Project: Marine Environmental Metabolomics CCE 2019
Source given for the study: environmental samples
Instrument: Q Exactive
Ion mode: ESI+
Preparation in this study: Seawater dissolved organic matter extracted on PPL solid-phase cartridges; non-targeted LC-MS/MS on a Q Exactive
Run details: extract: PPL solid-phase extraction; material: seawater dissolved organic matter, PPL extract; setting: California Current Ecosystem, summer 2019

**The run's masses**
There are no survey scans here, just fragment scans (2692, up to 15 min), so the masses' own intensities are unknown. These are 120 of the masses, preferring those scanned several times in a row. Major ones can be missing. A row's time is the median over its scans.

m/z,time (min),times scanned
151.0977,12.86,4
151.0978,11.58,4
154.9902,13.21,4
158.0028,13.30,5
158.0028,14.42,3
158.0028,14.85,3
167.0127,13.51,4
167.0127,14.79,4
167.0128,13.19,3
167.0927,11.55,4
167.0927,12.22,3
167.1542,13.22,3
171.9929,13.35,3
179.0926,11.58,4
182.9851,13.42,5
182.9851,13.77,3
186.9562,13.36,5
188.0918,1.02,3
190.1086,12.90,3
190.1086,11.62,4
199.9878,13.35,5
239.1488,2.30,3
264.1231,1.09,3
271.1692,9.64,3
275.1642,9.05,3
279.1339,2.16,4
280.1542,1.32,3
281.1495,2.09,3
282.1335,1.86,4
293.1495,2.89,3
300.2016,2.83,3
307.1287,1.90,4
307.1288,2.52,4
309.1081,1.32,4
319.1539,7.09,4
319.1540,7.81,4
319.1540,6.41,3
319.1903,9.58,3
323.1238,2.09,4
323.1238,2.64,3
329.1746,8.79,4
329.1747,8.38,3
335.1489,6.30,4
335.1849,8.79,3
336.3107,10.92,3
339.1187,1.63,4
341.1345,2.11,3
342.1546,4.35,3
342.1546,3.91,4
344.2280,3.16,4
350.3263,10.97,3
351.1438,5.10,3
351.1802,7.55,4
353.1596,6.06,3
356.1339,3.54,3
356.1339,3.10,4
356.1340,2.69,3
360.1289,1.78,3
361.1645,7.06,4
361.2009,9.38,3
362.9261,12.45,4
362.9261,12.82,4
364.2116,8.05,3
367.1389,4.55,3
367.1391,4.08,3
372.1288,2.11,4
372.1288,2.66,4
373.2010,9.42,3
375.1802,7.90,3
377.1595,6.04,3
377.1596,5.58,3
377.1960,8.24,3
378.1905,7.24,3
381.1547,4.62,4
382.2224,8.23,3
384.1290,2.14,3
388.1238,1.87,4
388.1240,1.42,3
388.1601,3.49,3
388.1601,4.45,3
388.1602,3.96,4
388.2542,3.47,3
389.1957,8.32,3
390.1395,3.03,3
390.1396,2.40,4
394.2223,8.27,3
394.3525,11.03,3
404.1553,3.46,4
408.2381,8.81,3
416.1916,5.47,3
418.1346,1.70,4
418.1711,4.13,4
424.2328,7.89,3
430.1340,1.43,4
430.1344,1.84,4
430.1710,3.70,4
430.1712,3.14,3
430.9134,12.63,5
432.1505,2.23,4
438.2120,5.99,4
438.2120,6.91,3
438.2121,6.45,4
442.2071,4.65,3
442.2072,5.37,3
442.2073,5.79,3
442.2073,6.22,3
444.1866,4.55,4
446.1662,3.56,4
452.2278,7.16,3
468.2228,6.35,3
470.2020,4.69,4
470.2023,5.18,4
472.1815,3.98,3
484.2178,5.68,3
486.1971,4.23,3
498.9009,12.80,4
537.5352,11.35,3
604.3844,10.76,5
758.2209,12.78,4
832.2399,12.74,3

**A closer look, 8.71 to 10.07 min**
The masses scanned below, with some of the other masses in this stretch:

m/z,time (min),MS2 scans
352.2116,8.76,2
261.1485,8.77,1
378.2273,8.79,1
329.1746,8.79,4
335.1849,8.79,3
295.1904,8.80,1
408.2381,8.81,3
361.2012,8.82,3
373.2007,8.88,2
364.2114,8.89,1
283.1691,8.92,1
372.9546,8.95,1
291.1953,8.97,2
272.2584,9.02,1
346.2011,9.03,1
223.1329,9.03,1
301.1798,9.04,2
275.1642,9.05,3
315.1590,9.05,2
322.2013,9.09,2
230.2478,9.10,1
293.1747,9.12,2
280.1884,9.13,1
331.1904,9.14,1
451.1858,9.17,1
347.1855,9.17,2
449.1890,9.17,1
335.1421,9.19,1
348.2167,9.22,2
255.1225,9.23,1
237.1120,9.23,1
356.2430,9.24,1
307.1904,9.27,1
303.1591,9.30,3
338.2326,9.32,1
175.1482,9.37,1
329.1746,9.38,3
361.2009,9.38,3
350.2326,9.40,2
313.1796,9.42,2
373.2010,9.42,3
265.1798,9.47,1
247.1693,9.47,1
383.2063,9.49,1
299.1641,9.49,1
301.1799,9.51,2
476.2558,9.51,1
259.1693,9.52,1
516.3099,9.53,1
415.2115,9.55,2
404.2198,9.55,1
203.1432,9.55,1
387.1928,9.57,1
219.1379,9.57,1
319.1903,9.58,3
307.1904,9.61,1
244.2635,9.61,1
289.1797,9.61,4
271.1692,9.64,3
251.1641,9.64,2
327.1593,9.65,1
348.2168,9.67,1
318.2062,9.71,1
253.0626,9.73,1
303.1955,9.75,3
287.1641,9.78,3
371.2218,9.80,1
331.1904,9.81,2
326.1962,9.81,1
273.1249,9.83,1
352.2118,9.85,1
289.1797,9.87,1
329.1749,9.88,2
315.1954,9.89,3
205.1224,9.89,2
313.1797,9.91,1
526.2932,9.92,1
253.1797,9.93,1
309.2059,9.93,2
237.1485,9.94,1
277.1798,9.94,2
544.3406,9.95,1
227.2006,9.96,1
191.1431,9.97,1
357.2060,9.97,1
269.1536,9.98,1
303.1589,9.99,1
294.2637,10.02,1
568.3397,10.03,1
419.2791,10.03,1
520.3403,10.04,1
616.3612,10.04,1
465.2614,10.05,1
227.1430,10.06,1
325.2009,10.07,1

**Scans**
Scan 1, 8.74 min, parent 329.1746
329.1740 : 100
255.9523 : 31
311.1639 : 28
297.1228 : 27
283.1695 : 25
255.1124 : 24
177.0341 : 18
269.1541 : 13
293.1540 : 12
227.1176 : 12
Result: The ion is C20H25O4+.
Fragment ions:
269.1541 = C18H21O2+ loss of C2H4O2
283.1695 = C19H23O2+ loss of CH2O2
293.1540 = C20H21O2+ loss of 2 H2O
311.1639 = C20H23O3+ loss of H2O
329.1740 = precursor

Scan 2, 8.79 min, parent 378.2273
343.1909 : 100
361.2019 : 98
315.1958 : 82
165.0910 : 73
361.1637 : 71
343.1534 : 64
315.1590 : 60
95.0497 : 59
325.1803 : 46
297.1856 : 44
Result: The ion is C21H32NO5+.
Fragment ions:
95.0497 = C6H7O+
165.0910 = C10H13O2+
297.1856 = C20H25O2+
315.1590 = C19H23O4+
315.1958 = C20H27O3+ loss of CH5NO2
325.1803 = C21H25O3+ loss of 2 H2O + NH3
343.1909 = C21H27O4+ loss of H2O + NH3
361.2019 = C21H29O5+ loss of NH3

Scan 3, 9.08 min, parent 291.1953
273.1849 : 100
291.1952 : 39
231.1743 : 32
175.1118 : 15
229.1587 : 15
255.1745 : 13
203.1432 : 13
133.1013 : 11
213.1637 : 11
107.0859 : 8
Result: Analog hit: androstanedione | CC12CCC3C(CCC4CC(=O)CCC43C)C1CCC2=O | [M+H]+ | delta +1.9793 | +O -CH2. So [M+H]+ of C18H26O3. The scaffold is a hypothesis.
Fragment ions:
107.0859 = C8H11+ loss of C10H16O3
175.1118 = C12H15O+ loss of C6H12O2
203.1432 = C14H19O+ loss of C4H8O2
213.1637 = C16H21+ loss of C2H6O3
229.1587 = C16H21O+ loss of C2H6O2
231.1743 = C16H23O+ loss of C2H4O2
255.1745 = C18H23O+ loss of 2 H2O
273.1849 = C18H25O2+ loss of H2O
291.1952 = precursor

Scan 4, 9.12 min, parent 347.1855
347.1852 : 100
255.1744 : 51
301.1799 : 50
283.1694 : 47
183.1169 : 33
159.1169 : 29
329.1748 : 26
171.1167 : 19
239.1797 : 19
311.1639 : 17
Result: The ion is C20H27O5+.
Fragment ions:
159.1169 = C12H15+ loss of C8H12O5
171.1167 = C13H15+ loss of C7H12O5
183.1169 = C14H15+ loss of C6H12O5
239.1797 = C18H23+ loss of C2H4O5
255.1744 = C18H23O+ loss of C2H4O4
283.1694 = C19H23O2+ loss of CH2O2 + H2O
301.1799 = C19H25O3+ loss of CH2O2
311.1639 = C20H23O3+ loss of 2 H2O
329.1748 = C20H25O4+ loss of H2O
347.1852 = precursor

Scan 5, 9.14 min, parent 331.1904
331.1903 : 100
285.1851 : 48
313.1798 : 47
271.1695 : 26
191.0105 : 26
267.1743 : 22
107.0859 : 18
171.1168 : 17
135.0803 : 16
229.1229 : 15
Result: The ion is C20H27O4+.
Fragment ions:
107.0859 = C8H11+
135.0803 = C9H11O+ loss of C11H16O3
171.1168 = C13H15+ loss of C7H12O4
229.1229 = C15H17O2+ loss of C5H10O2
267.1743 = C19H23O+ loss of CH2O2 + H2O
271.1695 = C18H23O2+ loss of C2H4O2
285.1851 = C19H25O2+ loss of CH2O2
313.1798 = C20H25O3+ loss of H2O
331.1903 = precursor

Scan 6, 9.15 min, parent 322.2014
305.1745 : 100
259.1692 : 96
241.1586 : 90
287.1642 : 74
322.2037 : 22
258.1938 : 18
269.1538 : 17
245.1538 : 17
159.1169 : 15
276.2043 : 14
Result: Ion C18H28NO4+, likely [M+NH4]+ of C18H24O4; structure open.
Fragment ions:
159.1169 = C12H15+ loss of C6H13NO4
241.1586 = C17H21O+
245.1538 = C16H21O2+ loss of C2H7NO2
259.1692 = C17H23O2+ loss of CH5NO2
269.1538 = C18H21O2+ loss of 2 H2O + NH3
287.1642 = C18H23O3+ loss of H2O + NH3
305.1745 = C18H25O4+ loss of NH3
322.2037 = precursor
Possible structures for C18H24O4 [M+NH4]+ (probability):
C=C1CCC(C2CC(=O)OC2=O)C(=O)CCC2C1CC2(C)C, p=0.12
CC(C)=C1C(=O)OC2CCC3C(=C(C)C)C(=O)OC3CCC12, p=0.04
none of these, p=0.84

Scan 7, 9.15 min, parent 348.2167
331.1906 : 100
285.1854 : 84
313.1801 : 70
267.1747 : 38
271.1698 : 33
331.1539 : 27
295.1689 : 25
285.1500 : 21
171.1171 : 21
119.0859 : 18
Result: Ion C20H30NO4+, likely [M+NH4]+ of C20H26O4; structure open.
Fragment ions:
119.0859 = C9H11+
171.1171 = C13H15+ loss of C7H15NO4
267.1747 = C19H23O+
271.1698 = C18H23O2+ loss of C2H7NO2
285.1500 = C18H21O3+
285.1854 = C19H25O2+ loss of CH5NO2
313.1801 = C20H25O3+ loss of H2O + NH3
331.1906 = C20H27O4+ loss of NH3

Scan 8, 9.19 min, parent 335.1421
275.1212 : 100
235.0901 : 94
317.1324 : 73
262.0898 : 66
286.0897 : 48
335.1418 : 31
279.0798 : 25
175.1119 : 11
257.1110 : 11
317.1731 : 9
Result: Formula C17H22N2O3S ([M+H]+), rings plus double bonds: 8. No structure assigned.
Fragment ions:
175.1119 = C12H15O+ loss of C5H8N2O2S
235.0901 = C12H15N2OS+ loss of C5H8O2
257.1110 = C15H17N2S+ loss of C2H6O3
262.0898 = C14H16NO2S+ loss of C3H7NO
275.1212 = C15H19N2OS+ loss of C2H4O2
279.0798 = C13H15N2O3S+ loss of C4H8
286.0897 = C16H16NO2S+
317.1324 = C17H21N2O2S+ loss of H2O
335.1418 = precursor

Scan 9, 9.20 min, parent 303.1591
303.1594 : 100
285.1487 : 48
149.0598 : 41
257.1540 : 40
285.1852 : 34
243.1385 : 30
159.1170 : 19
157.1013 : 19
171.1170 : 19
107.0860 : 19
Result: The ion is C18H23O4+.
Fragment ions:
107.0860 = C8H11+ loss of C10H12O4
149.0598 = C9H9O2+ loss of C9H14O2
159.1170 = C12H15+ loss of C6H8O4
171.1170 = C13H15+ loss of C5H8O4
243.1385 = C16H19O2+ loss of C2H4O2
257.1540 = C17H21O2+ loss of CH2O2
285.1487 = C18H21O3+ loss of H2O
303.1594 = precursor

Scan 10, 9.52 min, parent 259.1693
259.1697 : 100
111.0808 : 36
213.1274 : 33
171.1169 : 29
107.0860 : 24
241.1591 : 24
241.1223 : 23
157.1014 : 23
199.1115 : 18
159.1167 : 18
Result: The ion is C17H23O2+.
Fragment ions:
107.0860 = C8H11+ loss of C9H12O2
111.0808 = C7H11O+ loss of C10H12O
159.1167 = C12H15+ loss of C5H8O2
171.1169 = C13H15+ loss of C4H8O2
199.1115 = C14H15O+ loss of C3H8O
213.1274 = C15H17O+ loss of C2H6O
241.1591 = C17H21O+ loss of H2O
259.1697 = precursor

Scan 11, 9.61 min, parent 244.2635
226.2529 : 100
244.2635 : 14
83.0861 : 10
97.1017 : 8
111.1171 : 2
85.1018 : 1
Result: The ion is C15H34NO+.
Fragment ions:
83.0861 = C6H11+
97.1017 = C7H13+
226.2529 = C15H32N+ loss of H2O
244.2635 = precursor

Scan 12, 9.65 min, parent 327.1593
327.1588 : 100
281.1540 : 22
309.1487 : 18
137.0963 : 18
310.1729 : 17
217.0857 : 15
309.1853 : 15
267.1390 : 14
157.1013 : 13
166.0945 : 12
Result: The ion is C20H23O4+.
Fragment ions:
137.0963 = C9H13O+ loss of C11H10O3
217.0857 = C13H13O3+ loss of C7H10O
267.1390 = C18H19O2+ loss of C2H4O2
281.1540 = C19H21O2+ loss of CH2O2
309.1487 = C20H21O3+ loss of H2O
327.1588 = precursor

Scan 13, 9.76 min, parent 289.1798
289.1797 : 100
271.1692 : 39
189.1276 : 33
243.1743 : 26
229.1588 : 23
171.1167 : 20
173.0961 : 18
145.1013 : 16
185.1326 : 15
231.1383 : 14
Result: The ion is C18H25O3+.
Fragment ions:
171.1167 = C13H15+ loss of C5H10O3
185.1326 = C14H17+ loss of C4H8O3
189.1276 = C13H17O+ loss of C5H8O2
229.1588 = C16H21O+ loss of C2H4O2
231.1383 = C15H19O2+ loss of C3H6O
243.1743 = C17H23O+ loss of CH2O2
271.1692 = C18H23O2+ loss of H2O
289.1797 = precursor

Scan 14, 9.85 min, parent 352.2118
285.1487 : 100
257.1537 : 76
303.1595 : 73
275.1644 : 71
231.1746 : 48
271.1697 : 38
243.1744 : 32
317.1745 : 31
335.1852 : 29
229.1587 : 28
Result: The ion is C19H30NO5+.
Fragment ions:
229.1587 = C16H21O+ loss of C3H9NO4
231.1746 = C16H23O+ loss of C3H7NO4
243.1744 = C17H23O+ loss of C2H7NO4
257.1537 = C17H21O2+
271.1697 = C18H23O2+
275.1644 = C17H23O3+ loss of C2H7NO2
285.1487 = C18H21O3+
303.1595 = C18H23O4+
317.1745 = C19H25O4+ loss of H2O + NH3
335.1852 = C19H27O5+ loss of NH3

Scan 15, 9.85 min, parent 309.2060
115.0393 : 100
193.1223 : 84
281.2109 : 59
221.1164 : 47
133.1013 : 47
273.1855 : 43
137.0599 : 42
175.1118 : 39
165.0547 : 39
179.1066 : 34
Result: The ion is C18H29O4+.
Fragment ions:
115.0393 = C5H7O3+ loss of C13H22O
137.0599 = C8H9O2+ loss of C10H20O2
165.0547 = C9H9O3+ loss of C9H20O
175.1118 = C12H15O+ loss of C6H14O3
179.1066 = C11H15O2+ loss of C7H14O2
193.1223 = C12H17O2+ loss of C6H12O2
273.1855 = C18H25O2+ loss of 2 H2O
281.2109 = C17H29O3+ loss of CO

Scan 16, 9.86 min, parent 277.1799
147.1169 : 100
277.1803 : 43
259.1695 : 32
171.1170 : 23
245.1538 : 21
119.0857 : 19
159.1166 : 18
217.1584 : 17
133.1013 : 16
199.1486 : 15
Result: The ion is C17H25O3+.
Fragment ions:
119.0857 = C9H11+ loss of C8H14O3
147.1169 = C11H15+ loss of C6H10O3
159.1166 = C12H15+ loss of C5H10O3
171.1170 = C13H15+ loss of C4H10O3
199.1486 = C15H19+ loss of C2H6O3
217.1584 = C15H21O+ loss of C2H4O2
245.1538 = C16H21O2+ loss of CH4O
259.1695 = C17H23O2+ loss of H2O
277.1803 = precursor

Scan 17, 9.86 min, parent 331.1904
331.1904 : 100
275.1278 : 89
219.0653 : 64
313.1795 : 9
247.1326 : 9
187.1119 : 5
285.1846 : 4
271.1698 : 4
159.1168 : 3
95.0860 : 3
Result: The ion is C20H27O4+.
Fragment ions:
187.1119 = C13H15O+ loss of C7H12O3
219.0653 = C12H11O4+ loss of C8H16
247.1326 = C15H19O3+ loss of C5H8O
271.1698 = C18H23O2+ loss of C2H4O2
275.1278 = C16H19O4+ loss of C4H8
285.1846 = C19H25O2+ loss of CH2O2
313.1795 = C20H25O3+ loss of H2O
331.1904 = precursor

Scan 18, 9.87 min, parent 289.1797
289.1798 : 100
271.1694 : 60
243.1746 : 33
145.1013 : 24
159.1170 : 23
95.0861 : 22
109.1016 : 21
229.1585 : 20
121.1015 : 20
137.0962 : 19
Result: The ion is C18H25O3+.
Fragment ions:
95.0861 = C7H11+ loss of C11H14O3
109.1016 = C8H13+ loss of C10H12O3
121.1015 = C9H13+ loss of C9H12O3
137.0962 = C9H13O+ loss of C9H12O2
159.1170 = C12H15+ loss of C6H10O3
229.1585 = C16H21O+ loss of C2H4O2
243.1746 = C17H23O+ loss of CH2O2
271.1694 = C18H23O2+ loss of H2O
289.1798 = precursor

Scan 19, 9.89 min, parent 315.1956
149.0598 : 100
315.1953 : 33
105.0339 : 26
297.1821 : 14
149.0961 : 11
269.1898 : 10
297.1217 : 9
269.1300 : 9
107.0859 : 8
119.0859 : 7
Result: The ion is C20H27O3+.
Fragment ions:
105.0339 = C7H5O+
107.0859 = C8H11+
119.0859 = C9H11+ loss of C11H16O3
149.0598 = C9H9O2+ loss of C11H18O
149.0961 = C10H13O+ loss of C10H14O2
269.1898 = C19H25O+ loss of CH2O2
315.1953 = precursor

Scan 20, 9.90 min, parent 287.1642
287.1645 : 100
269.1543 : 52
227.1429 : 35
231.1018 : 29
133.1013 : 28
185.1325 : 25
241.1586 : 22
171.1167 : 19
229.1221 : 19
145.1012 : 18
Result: The ion is C18H23O3+.
Fragment ions:
171.1167 = C13H15+ loss of C5H8O3
185.1325 = C14H17+ loss of C4H6O3
227.1429 = C16H19O+ loss of C2H4O2
229.1221 = C15H17O2+ loss of C3H6O
231.1018 = C14H15O3+ loss of C4H8
241.1586 = C17H21O+ loss of CH2O2
269.1543 = C18H21O2+ loss of H2O
287.1645 = precursor

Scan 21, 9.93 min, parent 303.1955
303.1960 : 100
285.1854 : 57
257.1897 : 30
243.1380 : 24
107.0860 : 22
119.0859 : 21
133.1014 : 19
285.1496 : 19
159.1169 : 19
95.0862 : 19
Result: The ion is C19H27O3+.
Fragment ions:
95.0862 = C7H11+
107.0860 = C8H11+ loss of C11H16O3
119.0859 = C9H11+ loss of C10H16O3
159.1169 = C12H15+ loss of C7H12O3
243.1380 = C16H19O2+ loss of C3H8O
285.1854 = C19H25O2+ loss of H2O
303.1960 = precursor

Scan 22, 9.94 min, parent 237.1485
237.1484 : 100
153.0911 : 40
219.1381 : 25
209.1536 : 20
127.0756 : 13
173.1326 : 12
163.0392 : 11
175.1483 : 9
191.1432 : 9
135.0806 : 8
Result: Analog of Terrecyclic Acid (C=C1C(=O)CC2C3CCC(C(=O)O)C12CC3(C)C); mass difference -12.0000, -C. Formula C14H20O3, [M+H]+. The formula is firmer than the structure.
Fragment ions:
135.0806 = C9H11O+ loss of C5H10O2
153.0911 = C9H13O2+ loss of C5H8O
173.1326 = C13H17+ loss of CH2O2 + H2O
175.1483 = C13H19+ loss of CH2O3
191.1432 = C13H19O+ loss of CH2O2
209.1536 = C13H21O2+ loss of CO
219.1381 = C14H19O2+ loss of H2O
237.1484 = precursor

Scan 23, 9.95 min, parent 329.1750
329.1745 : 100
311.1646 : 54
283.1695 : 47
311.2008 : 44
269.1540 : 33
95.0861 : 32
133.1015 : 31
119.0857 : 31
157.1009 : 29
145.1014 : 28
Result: The ion is C20H25O4+.
Fragment ions:
95.0861 = C7H11+
119.0857 = C9H11+
269.1540 = C18H21O2+ loss of C2H4O2
283.1695 = C19H23O2+ loss of CH2O2
311.1646 = C20H23O3+ loss of H2O
329.1745 = precursor
Possible structures for C20H24O4 [M+H]+ (probability):
Crocetin, CC(C=CC=C(C)C(=O)O)=CC=CC=C(C)C=CC=C(C)C(=O)O, p=0.49
none of these, p=0.51

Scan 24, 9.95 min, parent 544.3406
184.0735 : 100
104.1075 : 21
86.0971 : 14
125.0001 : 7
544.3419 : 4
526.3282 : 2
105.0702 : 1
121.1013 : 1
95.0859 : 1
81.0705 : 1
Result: Lipid: LPC 20:4 (C28H50NO7P, [M+H]+).
Fragment ions:
86.0971 = C5H12N+
104.1075 = C5H14NO+
125.0001 = C2H6O4P+
184.0735 = C5H15NO4P+
544.3419 = precursor

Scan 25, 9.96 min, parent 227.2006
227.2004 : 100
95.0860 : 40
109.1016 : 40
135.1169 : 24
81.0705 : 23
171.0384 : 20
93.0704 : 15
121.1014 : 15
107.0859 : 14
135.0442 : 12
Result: The ion is C14H27O2+.
Fragment ions:
81.0705 = C6H9+ loss of C8H18O2
93.0704 = C7H9+
95.0860 = C7H11+ loss of C7H16O2
107.0859 = C8H11+
109.1016 = C8H13+ loss of C6H14O2
121.1014 = C9H13+
227.2004 = precursor

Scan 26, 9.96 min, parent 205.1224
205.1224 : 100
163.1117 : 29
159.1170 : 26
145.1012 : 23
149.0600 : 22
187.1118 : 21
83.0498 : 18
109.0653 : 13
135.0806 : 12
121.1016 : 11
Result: The ion is C13H17O2+.
Fragment ions:
83.0498 = C5H7O+ loss of C8H10O
109.0653 = C7H9O+ loss of C6H8O
121.1016 = C9H13+ loss of C4H4O2
135.0806 = C9H11O+ loss of C4H6O
149.0600 = C9H9O2+ loss of C4H8
159.1170 = C12H15+ loss of CH2O2
163.1117 = C11H15O+ loss of C2H2O
187.1118 = C13H15O+ loss of H2O
205.1224 = precursor

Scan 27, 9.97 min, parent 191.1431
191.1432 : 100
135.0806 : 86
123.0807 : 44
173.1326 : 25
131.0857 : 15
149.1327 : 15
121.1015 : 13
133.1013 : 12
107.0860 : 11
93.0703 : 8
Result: The ion is C13H19O+.
Fragment ions:
93.0703 = C7H9+ loss of C6H10O
107.0860 = C8H11+ loss of C5H8O
121.1015 = C9H13+ loss of C4H6O
123.0807 = C8H11O+ loss of C5H8
131.0857 = C10H11+ loss of C3H8O
135.0806 = C9H11O+ loss of C4H8
149.1327 = C11H17+ loss of C2H2O
173.1326 = C13H17+ loss of H2O
191.1432 = precursor

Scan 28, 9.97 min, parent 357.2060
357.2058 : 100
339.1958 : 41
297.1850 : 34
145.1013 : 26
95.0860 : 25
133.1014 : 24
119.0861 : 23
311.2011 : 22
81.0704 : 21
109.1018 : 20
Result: The ion is C22H29O4+.
Fragment ions:
81.0704 = C6H9+
95.0860 = C7H11+
109.1018 = C8H13+
119.0861 = C9H11+
297.1850 = C20H25O2+ loss of C2H4O2
311.2011 = C21H27O2+ loss of CH2O2
339.1958 = C22H27O3+ loss of H2O
357.2058 = precursor

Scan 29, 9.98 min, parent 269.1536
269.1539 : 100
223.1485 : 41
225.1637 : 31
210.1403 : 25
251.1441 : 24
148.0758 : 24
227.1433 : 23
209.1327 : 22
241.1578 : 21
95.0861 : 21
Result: The ion is C18H21O2+.
Fragment ions:
95.0861 = C7H11+ loss of C11H10O2
209.1327 = C16H17+ loss of C2H4O2
210.1403 = C16H18+•
223.1485 = C17H19+ loss of CH2O2
225.1637 = C17H21+ loss of CO2
227.1433 = C16H19O+ loss of C2H2O
251.1441 = C18H19O+ loss of H2O
269.1539 = precursor

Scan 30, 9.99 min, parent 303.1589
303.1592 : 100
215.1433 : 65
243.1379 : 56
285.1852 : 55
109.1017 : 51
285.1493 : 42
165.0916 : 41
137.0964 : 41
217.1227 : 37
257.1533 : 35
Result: The ion is C18H23O4+.
Fragment ions:
109.1017 = C8H13+ loss of C10H10O4
137.0964 = C9H13O+ loss of C9H10O3
165.0916 = C10H13O2+ loss of C8H10O2
215.1433 = C15H19O+ loss of C3H4O3
217.1227 = C14H17O2+ loss of C4H6O2
243.1379 = C16H19O2+ loss of C2H4O2
285.1493 = C18H21O3+ loss of H2O
303.1592 = precursor

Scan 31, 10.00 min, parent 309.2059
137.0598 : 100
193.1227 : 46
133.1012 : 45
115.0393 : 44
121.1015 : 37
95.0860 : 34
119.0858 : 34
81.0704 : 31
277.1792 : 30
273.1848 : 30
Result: The ion is C18H29O4+.
Fragment ions:
81.0704 = C6H9+
95.0860 = C7H11+
115.0393 = C5H7O3+ loss of C13H22O
119.0858 = C9H11+ loss of C9H18O4
121.1015 = C9H13+ loss of C9H16O4
137.0598 = C8H9O2+ loss of C10H20O2
193.1227 = C12H17O2+ loss of C6H12O2
273.1848 = C18H25O2+ loss of 2 H2O

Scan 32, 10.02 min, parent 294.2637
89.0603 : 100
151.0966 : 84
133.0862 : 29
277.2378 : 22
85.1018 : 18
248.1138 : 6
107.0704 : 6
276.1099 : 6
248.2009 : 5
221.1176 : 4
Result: Ion C15H36NO4+, likely [M+NH4]+ of C15H32O4; structure open.
Fragment ions:
85.1018 = C6H13+
107.0704 = C4H11O3+ loss of C11H25NO
151.0966 = C6H15O4+ loss of C9H21N
277.2378 = C15H33O4+ loss of NH3
Possible structures for C15H32O4 [M+NH4]+ (probability):
2-[2-(2-nonoxyethoxy)ethoxy]ethanol, CCCCCCCCCOCCOCCOCCO, p=0.45
2-[2-[2-(7-methyloctoxy)ethoxy]ethoxy]ethanol, CC(C)CCCCCCOCCOCCOCCO, p=0.04
none of these, p=0.51

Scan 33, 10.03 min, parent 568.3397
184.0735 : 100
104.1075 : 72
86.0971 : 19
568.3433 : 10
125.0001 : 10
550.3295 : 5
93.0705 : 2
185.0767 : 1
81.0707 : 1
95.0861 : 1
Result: LPC 22:6, C30H50NO7P, [M+H]+; lysophosphatidylcholine by its class-specific fragments. Double-bond position and branching are not determined.
Fragment ions:
86.0971 = C5H12N+
104.1075 = C5H14NO+
125.0001 = C2H6O4P+
184.0735 = C5H15NO4P+
550.3295 = C30H49NO6P+ loss of H2O
568.3433 = precursor

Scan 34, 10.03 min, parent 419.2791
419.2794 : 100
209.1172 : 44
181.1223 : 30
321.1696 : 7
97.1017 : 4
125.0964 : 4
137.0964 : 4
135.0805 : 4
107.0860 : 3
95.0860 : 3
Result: The ion is C25H39O5+. Class: Prenol lipids.
Fragment ions:
95.0860 = C7H11+
97.1017 = C7H13+
107.0860 = C8H11+
125.0964 = C8H13O+
135.0805 = C9H11O+
137.0964 = C9H13O+
181.1223 = C11H17O2+
209.1172 = C12H17O3+
321.1696 = C18H25O5+ loss of C7H14
419.2794 = precursor

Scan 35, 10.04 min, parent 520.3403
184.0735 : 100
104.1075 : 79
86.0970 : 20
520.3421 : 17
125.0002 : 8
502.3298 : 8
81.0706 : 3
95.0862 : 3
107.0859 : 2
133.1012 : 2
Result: Level 3: LPC 18:2 | C26H50NO7P | [M+H]+.
Fragment ions:
86.0970 = C5H12N+
104.1075 = C5H14NO+
125.0002 = C2H6O4P+
184.0735 = C5H15NO4P+
502.3298 = C26H49NO6P+ loss of H2O
520.3421 = precursor

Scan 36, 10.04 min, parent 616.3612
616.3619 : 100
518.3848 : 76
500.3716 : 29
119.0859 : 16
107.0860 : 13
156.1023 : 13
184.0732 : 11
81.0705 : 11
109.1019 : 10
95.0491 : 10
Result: Level 4: C31H54NO9P | [M+H]+.
Fragment ions:
81.0705 = C6H9+
95.0491 = C6H7O+
107.0860 = C8H11+
109.1019 = C8H13+
119.0859 = C9H11+
156.1023 = C8H14NO2+
184.0732 = C5H15NO4P+
518.3848 = C31H52NO5+ loss of H3PO4
616.3619 = precursor

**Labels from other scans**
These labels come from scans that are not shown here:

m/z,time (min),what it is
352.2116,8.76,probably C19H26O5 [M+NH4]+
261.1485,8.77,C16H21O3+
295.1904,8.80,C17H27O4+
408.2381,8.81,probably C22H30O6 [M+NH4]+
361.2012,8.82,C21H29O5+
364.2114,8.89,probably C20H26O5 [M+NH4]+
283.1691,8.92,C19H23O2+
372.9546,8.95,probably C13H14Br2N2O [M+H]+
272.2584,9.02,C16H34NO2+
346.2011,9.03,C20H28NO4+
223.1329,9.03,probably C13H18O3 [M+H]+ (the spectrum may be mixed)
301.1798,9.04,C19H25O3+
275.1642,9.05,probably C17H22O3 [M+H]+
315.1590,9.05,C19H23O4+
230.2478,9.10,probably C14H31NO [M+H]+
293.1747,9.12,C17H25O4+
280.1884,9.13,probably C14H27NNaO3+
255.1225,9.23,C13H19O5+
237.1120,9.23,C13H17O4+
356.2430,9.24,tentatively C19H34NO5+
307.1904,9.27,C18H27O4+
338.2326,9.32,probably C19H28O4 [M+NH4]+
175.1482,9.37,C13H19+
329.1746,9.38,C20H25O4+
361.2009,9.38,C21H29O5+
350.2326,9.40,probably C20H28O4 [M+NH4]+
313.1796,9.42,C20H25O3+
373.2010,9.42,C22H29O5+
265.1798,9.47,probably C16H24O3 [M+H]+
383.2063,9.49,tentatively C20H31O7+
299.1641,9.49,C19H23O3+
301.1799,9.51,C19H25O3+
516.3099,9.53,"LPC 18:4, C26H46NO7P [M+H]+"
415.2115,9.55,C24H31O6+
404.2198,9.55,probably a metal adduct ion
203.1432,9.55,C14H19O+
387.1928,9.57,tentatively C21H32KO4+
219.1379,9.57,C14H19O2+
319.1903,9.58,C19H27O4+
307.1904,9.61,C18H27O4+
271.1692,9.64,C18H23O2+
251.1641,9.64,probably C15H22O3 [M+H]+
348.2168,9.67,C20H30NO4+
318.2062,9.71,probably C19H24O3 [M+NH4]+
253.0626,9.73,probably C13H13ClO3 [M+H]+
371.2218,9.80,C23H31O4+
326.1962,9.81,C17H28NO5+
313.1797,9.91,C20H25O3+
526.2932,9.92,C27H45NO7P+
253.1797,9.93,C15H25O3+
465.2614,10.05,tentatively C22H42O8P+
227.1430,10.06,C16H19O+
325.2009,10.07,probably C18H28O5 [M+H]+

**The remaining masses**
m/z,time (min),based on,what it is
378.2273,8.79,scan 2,C21H32NO5+
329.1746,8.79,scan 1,C20H25O4+
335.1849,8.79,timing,probably [M+H]+ of the molecule that gives 352.2116 (C19H26O5)
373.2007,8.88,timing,probably [M+H-H2O]+ of the molecule that gives 408.2381 (C22H30O6)
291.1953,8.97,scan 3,probably C18H26O3 [M+H]+
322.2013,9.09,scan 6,probably C18H24O4 [M+NH4]+
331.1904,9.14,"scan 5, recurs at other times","C20H27O4+ (perhaps background, or a peak's tail)"
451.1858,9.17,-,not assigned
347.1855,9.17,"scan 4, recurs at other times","C20H27O5+ (perhaps background, or a peak's tail)"
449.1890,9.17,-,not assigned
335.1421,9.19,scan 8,probably C17H22N2O3S [M+H]+
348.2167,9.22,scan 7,probably C20H26O4 [M+NH4]+
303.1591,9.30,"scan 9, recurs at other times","C18H23O4+ (perhaps background, or a peak's tail)"
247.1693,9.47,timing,probably [M+H-H2O]+ of the molecule that gives 265.1798 (C16H24O3)
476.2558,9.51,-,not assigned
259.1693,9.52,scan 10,C17H23O2+
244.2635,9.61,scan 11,C15H34NO+
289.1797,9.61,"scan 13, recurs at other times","C18H25O3+ (perhaps background, or a peak's tail)"
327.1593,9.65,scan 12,C20H23O4+
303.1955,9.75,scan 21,C19H27O3+
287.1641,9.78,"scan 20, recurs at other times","C18H23O3+ (perhaps background, or a peak's tail)"
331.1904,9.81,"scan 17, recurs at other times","C20H27O4+ (perhaps background, or a peak's tail)"
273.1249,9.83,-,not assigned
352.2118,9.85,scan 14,C19H30NO5+
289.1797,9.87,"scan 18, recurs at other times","C18H25O3+ (perhaps background, or a peak's tail)"
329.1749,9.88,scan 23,C20H25O4+
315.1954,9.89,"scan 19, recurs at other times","C20H27O3+ (perhaps background, or a peak's tail)"
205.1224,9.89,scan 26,C13H17O2+
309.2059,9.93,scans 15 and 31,C18H29O4+
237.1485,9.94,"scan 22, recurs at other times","probably C14H20O3 [M+H]+ (perhaps background, or a peak's tail)"
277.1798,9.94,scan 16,C17H25O3+
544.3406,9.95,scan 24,"LPC 20:4, C28H50NO7P [M+H]+"
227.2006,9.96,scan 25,C14H27O2+
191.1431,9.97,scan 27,C13H19O+
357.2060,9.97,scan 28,C22H29O4+
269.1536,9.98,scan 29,C18H21O2+
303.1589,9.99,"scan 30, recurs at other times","C18H23O4+ (perhaps background, or a peak's tail)"
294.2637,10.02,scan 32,probably C15H32O4 [M+NH4]+
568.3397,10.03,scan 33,"LPC 22:6, C30H50NO7P [M+H]+"
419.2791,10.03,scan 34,C25H39O5+
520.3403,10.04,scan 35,"LPC 18:2, C26H50NO7P [M+H]+"
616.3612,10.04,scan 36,probably C31H54NO9P [M+H]+

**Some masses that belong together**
- At 8.76 min, 2 masses probably come from one molecule, C19H26O5: 352.2116 [M+NH4]+ and 335.1849 [M+H]+.
- At 8.81 min, 2 masses probably come from one molecule, C22H30O6: 408.2381 [M+NH4]+ and 373.2007 [M+H-H2O]+.
- At 9.47 min, 2 masses probably come from one molecule, C16H24O3: 265.1798 [M+H]+ and 247.1693 [M+H-H2O]+.